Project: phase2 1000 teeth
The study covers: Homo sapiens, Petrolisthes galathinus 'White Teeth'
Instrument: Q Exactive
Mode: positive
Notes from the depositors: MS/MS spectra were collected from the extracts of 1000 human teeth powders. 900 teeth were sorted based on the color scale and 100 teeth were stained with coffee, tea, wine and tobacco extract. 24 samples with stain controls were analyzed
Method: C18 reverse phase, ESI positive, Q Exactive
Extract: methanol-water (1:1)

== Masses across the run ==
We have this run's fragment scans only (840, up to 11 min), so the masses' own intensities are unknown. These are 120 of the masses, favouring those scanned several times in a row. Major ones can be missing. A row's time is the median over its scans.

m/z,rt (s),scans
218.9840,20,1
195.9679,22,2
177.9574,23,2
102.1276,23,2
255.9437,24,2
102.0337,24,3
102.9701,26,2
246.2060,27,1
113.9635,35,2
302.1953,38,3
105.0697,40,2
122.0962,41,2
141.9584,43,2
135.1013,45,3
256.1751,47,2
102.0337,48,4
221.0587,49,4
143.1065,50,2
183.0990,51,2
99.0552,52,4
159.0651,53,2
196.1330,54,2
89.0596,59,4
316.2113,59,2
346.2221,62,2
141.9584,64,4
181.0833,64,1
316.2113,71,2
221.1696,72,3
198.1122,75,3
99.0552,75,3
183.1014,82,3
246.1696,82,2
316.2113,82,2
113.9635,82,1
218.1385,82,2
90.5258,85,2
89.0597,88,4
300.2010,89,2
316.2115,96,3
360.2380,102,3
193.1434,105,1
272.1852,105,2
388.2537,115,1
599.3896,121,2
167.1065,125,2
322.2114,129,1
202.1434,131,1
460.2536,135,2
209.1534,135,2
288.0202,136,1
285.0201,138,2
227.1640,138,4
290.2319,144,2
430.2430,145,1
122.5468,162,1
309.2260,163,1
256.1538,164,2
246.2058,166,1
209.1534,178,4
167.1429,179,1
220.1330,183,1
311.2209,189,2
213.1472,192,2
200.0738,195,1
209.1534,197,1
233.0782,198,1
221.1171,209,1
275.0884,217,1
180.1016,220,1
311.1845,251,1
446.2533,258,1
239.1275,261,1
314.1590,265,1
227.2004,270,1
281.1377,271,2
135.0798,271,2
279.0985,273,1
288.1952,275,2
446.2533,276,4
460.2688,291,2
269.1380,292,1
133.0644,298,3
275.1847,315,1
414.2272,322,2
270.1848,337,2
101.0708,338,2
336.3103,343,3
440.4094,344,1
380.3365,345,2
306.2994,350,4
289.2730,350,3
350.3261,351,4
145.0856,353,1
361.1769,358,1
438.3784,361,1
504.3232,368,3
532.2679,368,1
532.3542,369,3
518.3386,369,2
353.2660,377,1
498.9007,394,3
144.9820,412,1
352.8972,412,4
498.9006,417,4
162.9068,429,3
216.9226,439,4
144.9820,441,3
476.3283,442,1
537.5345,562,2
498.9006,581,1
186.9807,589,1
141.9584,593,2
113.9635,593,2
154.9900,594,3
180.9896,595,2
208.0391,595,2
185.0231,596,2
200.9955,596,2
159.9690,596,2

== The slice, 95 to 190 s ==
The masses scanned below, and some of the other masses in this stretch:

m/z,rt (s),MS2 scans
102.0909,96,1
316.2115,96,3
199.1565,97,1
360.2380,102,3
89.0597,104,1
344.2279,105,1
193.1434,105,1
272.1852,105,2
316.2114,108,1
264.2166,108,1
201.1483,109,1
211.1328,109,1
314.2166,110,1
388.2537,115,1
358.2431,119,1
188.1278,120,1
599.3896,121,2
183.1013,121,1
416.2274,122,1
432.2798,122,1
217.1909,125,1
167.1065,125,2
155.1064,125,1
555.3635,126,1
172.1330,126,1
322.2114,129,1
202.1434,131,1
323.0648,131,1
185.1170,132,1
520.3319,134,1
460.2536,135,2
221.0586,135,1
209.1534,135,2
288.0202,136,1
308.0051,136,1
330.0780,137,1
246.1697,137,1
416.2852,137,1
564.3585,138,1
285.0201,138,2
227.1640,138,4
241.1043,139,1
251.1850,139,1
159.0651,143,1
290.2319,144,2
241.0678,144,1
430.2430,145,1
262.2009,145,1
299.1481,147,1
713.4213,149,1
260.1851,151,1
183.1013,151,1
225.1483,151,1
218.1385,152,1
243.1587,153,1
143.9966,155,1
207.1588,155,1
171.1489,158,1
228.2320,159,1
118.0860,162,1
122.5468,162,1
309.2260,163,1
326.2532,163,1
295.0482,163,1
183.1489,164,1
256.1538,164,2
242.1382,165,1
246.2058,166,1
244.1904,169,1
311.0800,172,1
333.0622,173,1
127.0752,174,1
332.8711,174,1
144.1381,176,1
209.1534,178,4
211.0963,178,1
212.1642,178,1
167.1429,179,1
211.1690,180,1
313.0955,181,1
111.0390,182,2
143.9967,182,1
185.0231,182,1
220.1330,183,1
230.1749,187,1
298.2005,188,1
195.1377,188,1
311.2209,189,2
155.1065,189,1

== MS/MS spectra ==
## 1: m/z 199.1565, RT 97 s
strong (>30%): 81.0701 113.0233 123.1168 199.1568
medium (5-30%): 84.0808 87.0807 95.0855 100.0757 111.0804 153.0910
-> Low-mass fragments fit 123.1168 C9H15+, 100.0757 C5H10NO+, 84.0808 C5H10N+. Often a marker: 84.0808 (lysine or pipecolate immonium); isomers are possible. No formula scored well. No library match.

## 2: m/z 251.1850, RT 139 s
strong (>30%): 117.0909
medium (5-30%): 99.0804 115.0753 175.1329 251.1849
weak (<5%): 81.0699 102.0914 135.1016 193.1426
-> C12H27O5+; most likely C12H26O5 as [M+H]+. No structure assigned. Likely class: Organooxygen compounds.
Chance of each structure for C12H26O5 [M+H]+:
- CC(O)COCC(C)OC(C)COCC(C)O: 0.29
- Tetrapropylene glycol, CC(O)COC(C)COC(C)COC(C)CO: 0.18
- CC(O)COC(C)COCC(C)OCC(C)O: 0.17
- 1-[2-[2-(2-hydroxypropoxy)propoxy]propoxy]propan-2-ol, CC(O)COCC(C)OCC(C)OCC(C)O: 0.09
- 3-[3-[3-(3-hydroxypropoxy)propoxy]propoxy]propan-1-ol, OCCCOCCCOCCCOCCCO: 0.09
- none of these: 0.18
Peak assignments:
- m/z 99.0804 C6H11O+
- m/z 115.0753 C6H11O2+
- m/z 117.0909 C6H13O2+
- m/z 175.1329 C9H19O3+ (loss of C3H8O2)
- m/z 251.1849 C12H27O5+ precursor

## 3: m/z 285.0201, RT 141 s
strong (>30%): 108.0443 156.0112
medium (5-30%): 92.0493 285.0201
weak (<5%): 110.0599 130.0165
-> Level 2: Sulfachloropyridazine | C10H9ClN4O2S | [M+H]+ | Nc1ccc(S(=O)(=O)Nc2ccc(Cl)nn2)cc1.
Peak assignments:
- m/z 92.0493 C6H6N+
- m/z 108.0443 C6H6NO+
- m/z 110.0599 C6H8NO+
- m/z 130.0165 C4H5ClN3+
- m/z 156.0112 C6H6NO2S+
- m/z 285.0201 C10H10ClN4O2S+ precursor

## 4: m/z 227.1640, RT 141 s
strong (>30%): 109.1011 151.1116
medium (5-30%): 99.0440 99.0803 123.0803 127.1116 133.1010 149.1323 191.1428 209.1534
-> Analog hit: 7-methylidene-10-oxo-4-propan-2-ylundec-5-enoic acid | C=C(C=CC(CCC(=O)O)C(C)C)CCC(C)=O | [M+H]+ | delta -26.0157 | -C2H2. Formula C13H22O3, [M+H]+. The scaffold is a hypothesis.
Peak assignments:
- m/z 99.0440 C5H7O2+
- m/z 109.1011 C8H13+
- m/z 123.0803 C8H11O+
- m/z 127.1116 C8H15O+
- m/z 133.1010 C10H13+
- m/z 149.1323 C11H17+ (loss of C2H6O3)
- m/z 151.1116 C10H15O+ (loss of C3H8O2)
- m/z 191.1428 C13H19O+ (loss of 2 H2O)
- m/z 209.1534 C13H21O2+ (loss of H2O)

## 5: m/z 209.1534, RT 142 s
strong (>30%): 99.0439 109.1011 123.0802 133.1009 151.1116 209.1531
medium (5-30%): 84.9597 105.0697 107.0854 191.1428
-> Elutes with scan 4, and together they fit one molecule, C13H22O3, as [M+H]+ there and [M+H-H2O]+ here. That would make the ion C13H21O2+.
Peak assignments:
- m/z 99.0439 C5H7O2+
- m/z 105.0697 C8H9+
- m/z 107.0854 C8H11+
- m/z 109.1011 C8H13+
- m/z 123.0802 C8H11O+ (loss of C5H10O)
- m/z 133.1009 C10H13+ (loss of C3H8O2)
- m/z 151.1116 C10H15O+ (loss of C3H6O)
- m/z 191.1428 C13H19O+ (loss of H2O)
- m/z 209.1531 C13H21O2+ precursor

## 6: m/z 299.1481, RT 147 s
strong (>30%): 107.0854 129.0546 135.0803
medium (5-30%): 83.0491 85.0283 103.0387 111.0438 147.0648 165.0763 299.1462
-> C15H23O6+; most likely C15H22O6 as [M+H]+. No structure assigned.
Chance of each structure for C15H22O6 [M+H]+:
- Cc1ccc(C2OCC(O)C(C(O)C(O)CO)O2)cc1C: 0.09
- Cc1ccc(C2OC(CO)C(O)C(C(O)CO)O2)cc1C: 0.08
- Cc1ccc(C2OCC(O)C(C(O)C(O)CO)O2)c(C)c1: 0.06
- none of these: 0.77
Peak assignments:
- m/z 83.0491 C5H7O+
- m/z 85.0283 C4H5O2+
- m/z 103.0387 C4H7O3+
- m/z 107.0854 C8H11+
- m/z 111.0438 C6H7O2+
- m/z 129.0546 C6H9O3+
- m/z 135.0803 C9H11O+
- m/z 147.0648 C6H11O4+
- m/z 165.0763 C6H13O5+
- m/z 299.1462 C15H23O6+ precursor

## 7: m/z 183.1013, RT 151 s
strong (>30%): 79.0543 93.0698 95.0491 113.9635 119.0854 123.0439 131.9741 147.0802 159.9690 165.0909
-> The ion is C10H15O3+.
Peak assignments:
- m/z 79.0543 C6H7+
- m/z 93.0698 C7H9+ (loss of C3H6O3)
- m/z 95.0491 C6H7O+ (loss of C4H8O2)
- m/z 119.0854 C9H11+ (loss of CH2O2 + H2O)
- m/z 123.0439 C7H7O2+ (loss of C3H8O)
- m/z 147.0802 C10H11O+ (loss of 2 H2O)
- m/z 165.0909 C10H13O2+ (loss of H2O)

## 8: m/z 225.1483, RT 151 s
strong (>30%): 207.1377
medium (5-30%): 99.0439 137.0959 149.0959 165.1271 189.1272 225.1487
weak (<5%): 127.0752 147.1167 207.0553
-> The ion is C13H21O3+.
Peak assignments:
- m/z 99.0439 C5H7O2+
- m/z 127.0752 C7H11O2+ (loss of C6H10O)
- m/z 137.0959 C9H13O+ (loss of C4H8O2)
- m/z 147.1167 C11H15+ (loss of C2H6O3)
- m/z 149.0959 C10H13O+ (loss of C3H8O2)
- m/z 165.1271 C11H17O+ (loss of C2H4O2)
- m/z 189.1272 C13H17O+ (loss of 2 H2O)
- m/z 207.1377 C13H19O2+ (loss of H2O)
- m/z 225.1487 C13H21O3+ precursor

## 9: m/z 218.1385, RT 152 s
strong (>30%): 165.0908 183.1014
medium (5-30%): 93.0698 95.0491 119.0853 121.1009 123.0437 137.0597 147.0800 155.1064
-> The ion is C10H20NO4+.
Peak assignments:
- m/z 93.0698 C7H9+
- m/z 95.0491 C6H7O+
- m/z 119.0853 C9H11+
- m/z 121.1009 C9H13+
- m/z 123.0437 C7H7O2+
- m/z 137.0597 C8H9O2+
- m/z 147.0800 C10H11O+
- m/z 155.1064 C9H15O2+ (loss of CH5NO2)
- m/z 165.0908 C10H13O2+ (loss of 2 H2O + NH3)
- m/z 183.1014 C10H15O3+ (loss of H2O + NH3)

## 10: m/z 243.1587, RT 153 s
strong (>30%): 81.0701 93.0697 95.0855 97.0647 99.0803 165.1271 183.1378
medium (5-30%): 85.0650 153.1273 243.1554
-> C13H23O4+; most likely C13H22O4 as [M+H]+. No structure assigned.
Peak assignments:
- m/z 81.0701 C6H9+
- m/z 85.0650 C5H9O+
- m/z 93.0697 C7H9+
- m/z 95.0855 C7H11+
- m/z 97.0647 C6H9O+
- m/z 99.0803 C6H11O+
- m/z 153.1273 C10H17O+ (loss of C3H6O3)
- m/z 165.1271 C11H17O+ (loss of C2H6O3)
- m/z 183.1378 C11H19O2+ (loss of C2H4O2)

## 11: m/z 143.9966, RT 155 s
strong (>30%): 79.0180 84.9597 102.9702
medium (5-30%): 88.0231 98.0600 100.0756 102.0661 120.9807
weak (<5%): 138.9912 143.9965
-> Probably not a sample metabolite as such: calcium adduct ion, CaC3H6NO3+.

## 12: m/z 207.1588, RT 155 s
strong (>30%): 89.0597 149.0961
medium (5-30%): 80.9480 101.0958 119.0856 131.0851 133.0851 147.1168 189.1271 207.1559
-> [M+H]+ of C10H22O4; probably Triethylene glycol monobutyl ether, CCCCOCCOCCOCCO or a near isomer.

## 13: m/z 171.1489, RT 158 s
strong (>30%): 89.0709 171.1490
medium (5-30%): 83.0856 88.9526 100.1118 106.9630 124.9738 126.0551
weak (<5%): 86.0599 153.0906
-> C9H19N2O+; most likely C9H18N2O as [M+H]+. No structure assigned.
Chance of each structure for C9H18N2O [M+H]+:
- 2-amino-N-cyclohexylpropanamide, CC(N)C(=O)NC1CCCCC1: 0.14
- 1-Cyclohexyl-3-ethylurea, CCNC(=O)NC1CCCCC1: 0.06
- none of these: 0.80
Peak assignments:
- m/z 83.0856 C6H11+ (loss of C3H8N2O)
- m/z 86.0599 C4H8NO+ (loss of C5H11N)
- m/z 89.0709 C3H9N2O+ (loss of C6H10)
- m/z 100.1118 C6H14N+ (loss of C3H5NO)
- m/z 171.1490 C9H19N2O+ precursor

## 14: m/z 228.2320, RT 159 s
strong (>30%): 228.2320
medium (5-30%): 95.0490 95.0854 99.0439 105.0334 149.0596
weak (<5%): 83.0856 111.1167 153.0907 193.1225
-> The ion is C14H30NO+.

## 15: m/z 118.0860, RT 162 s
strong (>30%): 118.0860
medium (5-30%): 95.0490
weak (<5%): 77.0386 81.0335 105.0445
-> Ion formula probably C5H12NO2+.

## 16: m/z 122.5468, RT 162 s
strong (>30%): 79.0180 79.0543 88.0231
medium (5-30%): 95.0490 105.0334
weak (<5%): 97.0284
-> No formula scored well. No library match.

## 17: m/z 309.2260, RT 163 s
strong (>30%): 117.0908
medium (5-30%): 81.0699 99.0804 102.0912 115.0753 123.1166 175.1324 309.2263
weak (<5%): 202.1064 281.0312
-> C15H33O6+; most likely C15H32O6 as [M+H]+. No structure assigned. Likely class: Organooxygen compounds.
Chance of each structure for C15H32O6 [M+H]+:
- PPG (5), CC(O)COC(C)COC(C)COC(C)COC(C)CO: 0.20
- OCCCOCCCOCCCOCCCOCCCO: 0.10
- CC(O)COCC(C)OC(C)COCC(C)OC(C)CO: 0.08
- CC(O)COC(C)COCC(C)OCC(C)OCC(C)O: 0.05
- CC(O)COCC(C)OCC(C)OCC(C)OCC(C)O (in silico): 0.03
- none of these: 0.54
Peak assignments:
- m/z 81.0699 C6H9+
- m/z 99.0804 C6H11O+
- m/z 115.0753 C6H11O2+
- m/z 117.0908 C6H13O2+
- m/z 123.1166 C9H15+
- m/z 175.1324 C9H19O3+
- m/z 309.2263 C15H33O6+ precursor

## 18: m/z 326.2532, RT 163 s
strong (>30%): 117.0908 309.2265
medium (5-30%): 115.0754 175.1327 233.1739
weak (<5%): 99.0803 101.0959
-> Comes out with scan 17, and the two masses fit one molecule, C15H32O6, as [M+H]+ there and [M+NH4]+ here. [M+NH4]+ of C15H32O6; a weak lead is PPG (5), CC(O)COC(C)COC(C)COC(C)COC(C)CO or something close to it. Likely class: Organooxygen compounds.
Chance of each structure for C15H32O6 [M+NH4]+:
- PPG (5), CC(O)COC(C)COC(C)COC(C)COC(C)CO: 0.33
- OCCCOCCCOCCCOCCCOCCCO: 0.22
- CC(O)COCC(C)OCC(C)OCC(C)OCC(C)O (in silico): 0.06
- CC(O)COC(C)COCC(C)OCC(C)OCC(C)O: 0.04
- CC(O)COCC(C)OC(C)COCC(C)OC(C)CO: 0.03
- none of these: 0.32
Peak assignments:
- m/z 115.0754 C6H11O2+
- m/z 117.0908 C6H13O2+
- m/z 175.1327 C9H19O3+
- m/z 233.1739 C12H25O4+
- m/z 309.2265 C15H33O6+ (loss of NH3)

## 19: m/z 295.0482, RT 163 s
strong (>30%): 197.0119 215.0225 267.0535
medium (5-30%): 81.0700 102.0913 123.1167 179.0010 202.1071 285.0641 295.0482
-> Neutral losses: CO to 267.0535. Low-mass fragments fit 81.0700 C6H9+. Candidate ion formulas, none certain: C13H12ClN2O4+, score 0.11. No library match.

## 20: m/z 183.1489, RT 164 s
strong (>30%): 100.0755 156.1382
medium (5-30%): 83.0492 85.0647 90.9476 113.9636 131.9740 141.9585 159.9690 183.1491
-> C10H19N2O+; most likely C10H18N2O as [M+H]+. No structure assigned.
Peak assignments:
- m/z 83.0492 C5H7O+
- m/z 85.0647 C5H9O+ (loss of C5H10N2)
- m/z 100.0755 C5H10NO+ (loss of C5H9N)
- m/z 156.1382 C9H18NO+ (loss of HCN)
- m/z 183.1491 C10H19N2O+ precursor

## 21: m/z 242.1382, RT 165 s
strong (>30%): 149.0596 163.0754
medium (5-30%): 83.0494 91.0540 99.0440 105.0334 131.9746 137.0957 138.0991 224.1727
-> Ion formula probably C12H20NO4+.
Chance of each structure for C12H16O4 [M+NH4]+:
- 2-(2-hydroxyethoxy)ethyl 2-phenylacetate, O=C(Cc1ccccc1)OCCOCCO: 0.12
- none of these: 0.88
Peak assignments:
- m/z 83.0494 C5H7O+
- m/z 91.0540 C7H7+
- m/z 99.0440 C5H7O2+
- m/z 105.0334 C7H5O+
- m/z 137.0957 C9H13O+
- m/z 149.0596 C9H9O2+
- m/z 163.0754 C10H11O2+

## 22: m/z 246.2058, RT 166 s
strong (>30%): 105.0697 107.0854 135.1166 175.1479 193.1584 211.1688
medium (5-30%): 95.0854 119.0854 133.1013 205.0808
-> C13H28NO3+; most likely C13H24O3 as [M+NH4]+. No structure assigned.
Peak assignments:
- m/z 95.0854 C7H11+
- m/z 105.0697 C8H9+
- m/z 107.0854 C8H11+
- m/z 119.0854 C9H11+
- m/z 133.1013 C10H13+
- m/z 135.1166 C10H15+
- m/z 175.1479 C13H19+
- m/z 193.1584 C13H21O+ (loss of 2 H2O + NH3)
- m/z 211.1688 C13H23O2+ (loss of H2O + NH3)

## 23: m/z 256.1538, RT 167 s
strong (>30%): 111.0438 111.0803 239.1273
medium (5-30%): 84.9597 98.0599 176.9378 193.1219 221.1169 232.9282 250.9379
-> C13H22NO4+; most likely C13H18O4 as [M+NH4]+. No structure assigned.
Peak assignments:
- m/z 111.0438 C6H7O2+
- m/z 111.0803 C7H11O+
- m/z 193.1219 C12H17O2+ (loss of CH5NO2)
- m/z 221.1169 C13H17O3+ (loss of H2O + NH3)
- m/z 239.1273 C13H19O4+ (loss of NH3)

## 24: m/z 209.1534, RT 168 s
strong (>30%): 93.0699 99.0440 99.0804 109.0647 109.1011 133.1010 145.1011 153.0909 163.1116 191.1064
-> C13H21O2+; most likely C13H20O2 as [M+H]+. No structure assigned.
Peak assignments:
- m/z 93.0699 C7H9+
- m/z 99.0440 C5H7O2+
- m/z 99.0804 C6H11O+
- m/z 109.0647 C7H9O+
- m/z 109.1011 C8H13+
- m/z 133.1010 C10H13+ (loss of C3H8O2)
- m/z 145.1011 C11H13+
- m/z 153.0909 C9H13O2+ (loss of C4H8)
- m/z 163.1116 C11H15O+ (loss of C2H6O)

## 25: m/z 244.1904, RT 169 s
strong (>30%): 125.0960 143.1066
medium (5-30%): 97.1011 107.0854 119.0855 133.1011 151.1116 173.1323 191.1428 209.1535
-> C13H26NO3+; most likely C13H22O3 as [M+NH4]+. No structure assigned.
Peak assignments:
- m/z 97.1011 C7H13+
- m/z 107.0854 C8H11+
- m/z 119.0855 C9H11+
- m/z 125.0960 C8H13O+
- m/z 133.1011 C10H13+
- m/z 143.1066 C8H15O2+
- m/z 151.1116 C10H15O+
- m/z 173.1323 C13H17+
- m/z 191.1428 C13H19O+ (loss of 2 H2O + NH3)
- m/z 209.1535 C13H21O2+ (loss of H2O + NH3)

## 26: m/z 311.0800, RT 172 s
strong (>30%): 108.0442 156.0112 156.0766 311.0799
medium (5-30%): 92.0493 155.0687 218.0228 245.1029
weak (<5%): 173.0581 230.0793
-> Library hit: Sulfadimethoxine; C12H14N4O4S; [M+H]+; COc1cc(NS(=O)(=O)c2ccc(N)cc2)nc(OC)n1. (Benzene and substituted derivatives).
Peak assignments:
- m/z 92.0493 C6H6N+
- m/z 108.0442 C6H6NO+
- m/z 156.0112 C6H6NO2S+
- m/z 156.0766 C6H10N3O2+
- m/z 218.0228 C6H8N3O4S+ (loss of C6H7N)
- m/z 245.1029 C12H13N4O2+ (loss of H2O2S)
- m/z 311.0799 C12H15N4O4S+ precursor

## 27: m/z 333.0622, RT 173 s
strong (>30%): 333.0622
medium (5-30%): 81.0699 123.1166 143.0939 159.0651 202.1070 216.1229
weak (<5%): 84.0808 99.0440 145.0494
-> Comes out with scan 26, and the two masses fit one molecule, C12H14N4O4S, as [M+H]+ there and [M+Na]+ here. So this ion is probably C12H14N4NaO4S+.

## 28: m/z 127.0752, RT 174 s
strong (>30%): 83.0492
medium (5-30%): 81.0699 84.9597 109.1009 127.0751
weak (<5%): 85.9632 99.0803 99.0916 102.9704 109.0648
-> The ion is C7H11O2+.
Chance of each structure for C7H10O2 [M+H]+:
- 5-methyl-3-oxohex-4-enal, CC(C)=CC(=O)CC=O: 0.12
- ethenyl 3-methylbut-2-enoate, C=COC(=O)C=C(C)C: 0.08
- none of these: 0.80
Peak assignments:
- m/z 81.0699 C6H9+ (loss of CH2O2)
- m/z 83.0492 C5H7O+ (loss of C2H4O)
- m/z 99.0803 C6H11O+ (loss of CO)
- m/z 127.0751 C7H11O2+ precursor

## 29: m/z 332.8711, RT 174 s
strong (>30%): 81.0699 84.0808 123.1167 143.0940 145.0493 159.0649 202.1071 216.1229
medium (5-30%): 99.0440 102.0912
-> Low-mass fragments fit 123.1167 C9H15+, 84.0808 C5H10N+, 81.0699 C6H9+. Often a marker: 84.0808 (lysine or pipecolate immonium); isomers are possible. No formula scored well. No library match.

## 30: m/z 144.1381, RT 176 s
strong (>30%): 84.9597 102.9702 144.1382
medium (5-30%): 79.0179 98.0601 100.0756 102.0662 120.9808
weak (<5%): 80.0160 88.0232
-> The ion is C8H18NO+. This scan alone may not settle the call. Much of the strong signal is not assigned to this ion.

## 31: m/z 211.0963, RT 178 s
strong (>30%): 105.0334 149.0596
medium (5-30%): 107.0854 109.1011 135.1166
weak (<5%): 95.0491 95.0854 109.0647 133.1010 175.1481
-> Tentatively 2-(2-Hydroxyethoxy)ethyl benzoate, O=C(OCCOCCO)c1ccccc1 (C11H14O4, [M+H]+).
Chance of each structure for C11H14O4 [M+H]+:
- 2-(2-Hydroxyethoxy)ethyl benzoate, O=C(OCCOCCO)c1ccccc1: 0.65
- none of these: 0.35
Peak assignments:
- m/z 95.0854 C7H11+
- m/z 105.0334 C7H5O+
- m/z 107.0854 C8H11+
- m/z 109.1011 C8H13+
- m/z 149.0596 C9H9O2+ (loss of C2H6O2)

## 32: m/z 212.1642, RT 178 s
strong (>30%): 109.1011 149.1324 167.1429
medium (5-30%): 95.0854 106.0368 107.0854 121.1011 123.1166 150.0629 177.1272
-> The ion is C12H22NO2+.
Peak assignments:
- m/z 95.0854 C7H11+
- m/z 107.0854 C8H11+
- m/z 109.1011 C8H13+
- m/z 121.1011 C9H13+ (loss of C3H9NO2)
- m/z 123.1166 C9H15+ (loss of C3H7NO2)
- m/z 149.1324 C11H17+ (loss of CH5NO2)
- m/z 167.1429 C11H19O+ (loss of CH3NO)
- m/z 177.1272 C12H17O+ (loss of H2O + NH3)

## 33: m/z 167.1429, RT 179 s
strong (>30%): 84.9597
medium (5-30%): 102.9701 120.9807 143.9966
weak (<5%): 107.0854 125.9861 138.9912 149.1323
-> The ion is C11H19O+. This scan alone may not settle the call. Much of the strong signal is not assigned to this ion.

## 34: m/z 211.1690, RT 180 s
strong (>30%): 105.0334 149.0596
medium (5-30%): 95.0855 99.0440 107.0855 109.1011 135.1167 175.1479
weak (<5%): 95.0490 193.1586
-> C13H23O2+; most likely C13H22O2 as [M+H]+. No structure assigned. Much of the strong signal is not assigned to this ion.

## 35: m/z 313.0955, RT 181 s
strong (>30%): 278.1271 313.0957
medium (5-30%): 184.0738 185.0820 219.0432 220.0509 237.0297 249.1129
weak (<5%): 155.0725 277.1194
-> Ion formula probably C15H14ClN6+.
Peak assignments:
- m/z 185.0820 C10H9N4+
- m/z 219.0432 C10H8ClN4+ (loss of C5H6N2)
- m/z 220.0509 C10H9ClN4+•
- m/z 249.1129 C15H13N4+ (loss of HClN2)
- m/z 277.1194 C15H13N6+ (loss of HCl)
- m/z 278.1271 C15H14N6+•
- m/z 313.0957 C15H14ClN6+ precursor

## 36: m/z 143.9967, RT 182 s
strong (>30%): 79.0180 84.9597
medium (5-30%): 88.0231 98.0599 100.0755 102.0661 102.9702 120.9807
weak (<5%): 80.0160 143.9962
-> Probably not a sample metabolite as such: calcium adduct ion, CaC3H6NO3+.

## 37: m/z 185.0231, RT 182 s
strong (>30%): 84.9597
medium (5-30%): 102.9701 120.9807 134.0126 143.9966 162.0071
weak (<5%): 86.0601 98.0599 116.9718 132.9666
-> Probably not a sample metabolite as such: calcium adduct ion, CaC5H9N2O3+.

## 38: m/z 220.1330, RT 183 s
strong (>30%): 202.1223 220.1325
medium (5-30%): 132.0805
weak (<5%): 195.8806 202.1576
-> C13H18NO2+; most likely C13H17NO2 as [M+H]+. No structure assigned.
Peak assignments:
- m/z 132.0805 C9H10N+ (loss of C4H8O2)
- m/z 202.1223 C13H16NO+ (loss of H2O)
- m/z 220.1325 C13H18NO2+ precursor

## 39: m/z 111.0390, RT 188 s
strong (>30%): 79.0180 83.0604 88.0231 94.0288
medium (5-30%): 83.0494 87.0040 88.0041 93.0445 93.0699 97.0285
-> No formula scored well. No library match.

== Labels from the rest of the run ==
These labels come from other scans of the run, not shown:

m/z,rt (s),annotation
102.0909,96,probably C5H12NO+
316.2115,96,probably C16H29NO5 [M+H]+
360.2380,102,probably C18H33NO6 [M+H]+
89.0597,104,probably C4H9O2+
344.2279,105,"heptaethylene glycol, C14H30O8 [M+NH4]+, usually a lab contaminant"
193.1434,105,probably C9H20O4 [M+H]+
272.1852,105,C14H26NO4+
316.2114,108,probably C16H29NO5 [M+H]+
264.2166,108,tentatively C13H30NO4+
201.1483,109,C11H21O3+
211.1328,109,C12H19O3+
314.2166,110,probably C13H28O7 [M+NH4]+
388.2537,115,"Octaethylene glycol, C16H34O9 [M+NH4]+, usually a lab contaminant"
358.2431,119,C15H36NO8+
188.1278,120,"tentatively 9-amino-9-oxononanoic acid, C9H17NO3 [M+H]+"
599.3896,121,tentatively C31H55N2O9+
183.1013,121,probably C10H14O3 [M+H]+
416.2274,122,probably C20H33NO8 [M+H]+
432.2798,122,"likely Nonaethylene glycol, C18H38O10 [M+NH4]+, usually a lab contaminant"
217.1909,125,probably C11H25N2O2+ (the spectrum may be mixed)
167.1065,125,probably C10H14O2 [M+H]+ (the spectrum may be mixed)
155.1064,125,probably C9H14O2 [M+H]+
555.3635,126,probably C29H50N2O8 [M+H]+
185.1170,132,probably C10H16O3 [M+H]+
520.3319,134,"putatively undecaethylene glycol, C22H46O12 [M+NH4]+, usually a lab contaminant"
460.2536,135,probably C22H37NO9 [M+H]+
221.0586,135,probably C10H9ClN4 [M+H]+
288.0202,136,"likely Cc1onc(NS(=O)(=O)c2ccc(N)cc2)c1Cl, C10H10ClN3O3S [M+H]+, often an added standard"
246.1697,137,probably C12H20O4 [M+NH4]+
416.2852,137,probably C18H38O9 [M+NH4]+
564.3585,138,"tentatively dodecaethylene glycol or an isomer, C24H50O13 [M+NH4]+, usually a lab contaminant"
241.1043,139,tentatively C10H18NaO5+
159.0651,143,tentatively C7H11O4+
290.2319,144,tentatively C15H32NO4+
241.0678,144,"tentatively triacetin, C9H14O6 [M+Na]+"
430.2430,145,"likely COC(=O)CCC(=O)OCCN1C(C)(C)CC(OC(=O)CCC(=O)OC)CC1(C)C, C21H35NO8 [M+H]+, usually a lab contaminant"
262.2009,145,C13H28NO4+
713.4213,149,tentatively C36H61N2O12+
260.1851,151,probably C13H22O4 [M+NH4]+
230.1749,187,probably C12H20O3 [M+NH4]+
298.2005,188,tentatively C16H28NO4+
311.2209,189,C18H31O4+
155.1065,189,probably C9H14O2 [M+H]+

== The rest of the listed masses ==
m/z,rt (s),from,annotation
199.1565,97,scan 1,not assigned
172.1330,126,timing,probably [M+NH4]+ of the molecule that gives 155.1064 (C9H14O2)
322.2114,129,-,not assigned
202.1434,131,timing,probably [M+NH4]+ of the molecule that gives 185.1170 (C10H16O3)
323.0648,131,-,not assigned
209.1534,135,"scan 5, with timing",probably [M+H-H2O]+ of the molecule that gives 227.1640 (C13H22O3)
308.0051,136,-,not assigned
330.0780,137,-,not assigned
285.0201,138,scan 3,"putatively Sulfachloropyridazine, C10H9ClN4O2S [M+H]+, often an added standard"
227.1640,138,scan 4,probably C13H22O3 [M+H]+
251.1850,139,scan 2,probably C12H26O5 [M+H]+
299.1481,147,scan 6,probably C15H22O6 [M+H]+
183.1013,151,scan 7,C10H15O3+
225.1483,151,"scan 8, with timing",probably [M+H-H2O]+ of the molecule that gives 260.1851 (C13H22O4)
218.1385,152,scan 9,C10H20NO4+
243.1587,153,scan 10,probably C13H22O4 [M+H]+
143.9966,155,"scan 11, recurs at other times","probably a calcium adduct ion (perhaps background, or a peak's tail)"
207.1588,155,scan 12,"likely Triethylene glycol monobutyl ether or an isomer, C10H22O4 [M+H]+, usually a lab contaminant"
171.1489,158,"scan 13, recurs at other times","probably C9H18N2O [M+H]+ (perhaps background, or a peak's tail)"
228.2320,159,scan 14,probably C14H30NO+
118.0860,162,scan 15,tentatively C5H12NO2+
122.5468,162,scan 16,not assigned
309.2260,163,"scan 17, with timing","probably [M+H]+ of the molecule that gives 326.2532 (tentatively PPG (5) or an isomer), usually a lab contaminant"
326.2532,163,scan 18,"tentatively PPG (5) or an isomer, C15H32O6 [M+NH4]+, usually a lab contaminant"
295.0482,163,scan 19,not assigned
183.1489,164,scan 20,probably C10H18N2O [M+H]+
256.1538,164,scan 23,probably C13H18O4 [M+NH4]+
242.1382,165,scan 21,tentatively C12H20NO4+
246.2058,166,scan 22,probably C13H24O3 [M+NH4]+
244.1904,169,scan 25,probably C13H22O3 [M+NH4]+
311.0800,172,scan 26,"putatively Sulfadimethoxine, C12H14N4O4S [M+H]+, often an added standard"
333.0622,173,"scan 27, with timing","probably [M+Na]+ of the molecule that gives 311.0800 (putatively Sulfadimethoxine), often an added standard"
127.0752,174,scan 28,C7H11O2+
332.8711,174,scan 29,not assigned
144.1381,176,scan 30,probably C8H18NO+ (the spectrum may be mixed)
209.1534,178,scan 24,probably C13H20O2 [M+H]+
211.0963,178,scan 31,"tentatively 2-(2-Hydroxyethoxy)ethyl benzoate, C11H14O4 [M+H]+, usually a lab contaminant"
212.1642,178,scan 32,C12H22NO2+
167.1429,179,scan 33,probably C11H19O+ (the spectrum may be mixed)
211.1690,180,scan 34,probably C13H22O2 [M+H]+ (the spectrum may be mixed)
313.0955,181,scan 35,tentatively C15H14ClN6+
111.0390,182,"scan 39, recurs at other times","not assigned (perhaps background, or a peak's tail)"
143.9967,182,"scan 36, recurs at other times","probably a calcium adduct ion (perhaps background, or a peak's tail)"
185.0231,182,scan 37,probably a calcium adduct ion
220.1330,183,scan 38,probably C13H17NO2 [M+H]+
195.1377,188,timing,probably [M+H-H2O]+ of the molecule that gives 230.1749 (C12H20O3)

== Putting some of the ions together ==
- At 125 s, 2 masses probably come from one molecule, C9H14O2: 155.1064 [M+H]+ and 172.1330 [M+NH4]+.
- At 132 s, 2 masses probably come from one molecule, C10H16O3: 185.1170 [M+H]+ and 202.1434 [M+NH4]+.
- At 138 s, 2 masses probably come from one molecule, C13H22O3: 227.1640 [M+H]+ and 209.1534 [M+H-H2O]+.
- At 151 s, 2 masses probably come from one molecule, C13H22O4: 260.1851 [M+NH4]+ and 225.1483 [M+H-H2O]+.
- At 163 s, 2 masses probably come from one molecule, tentatively PPG (5) or an isomer (C15H32O6), usually a lab contaminant: 326.2532 [M+NH4]+ and 309.2260 [M+H]+.
- At 172 s, 2 masses probably come from one molecule, putatively Sulfadimethoxine (C12H14N4O4S), often an added standard: 311.0800 [M+H]+ and 333.0622 [M+Na]+.
- At 187 s, 2 masses probably come from one molecule, C12H20O3: 230.1749 [M+NH4]+ and 195.1377 [M+H-H2O]+.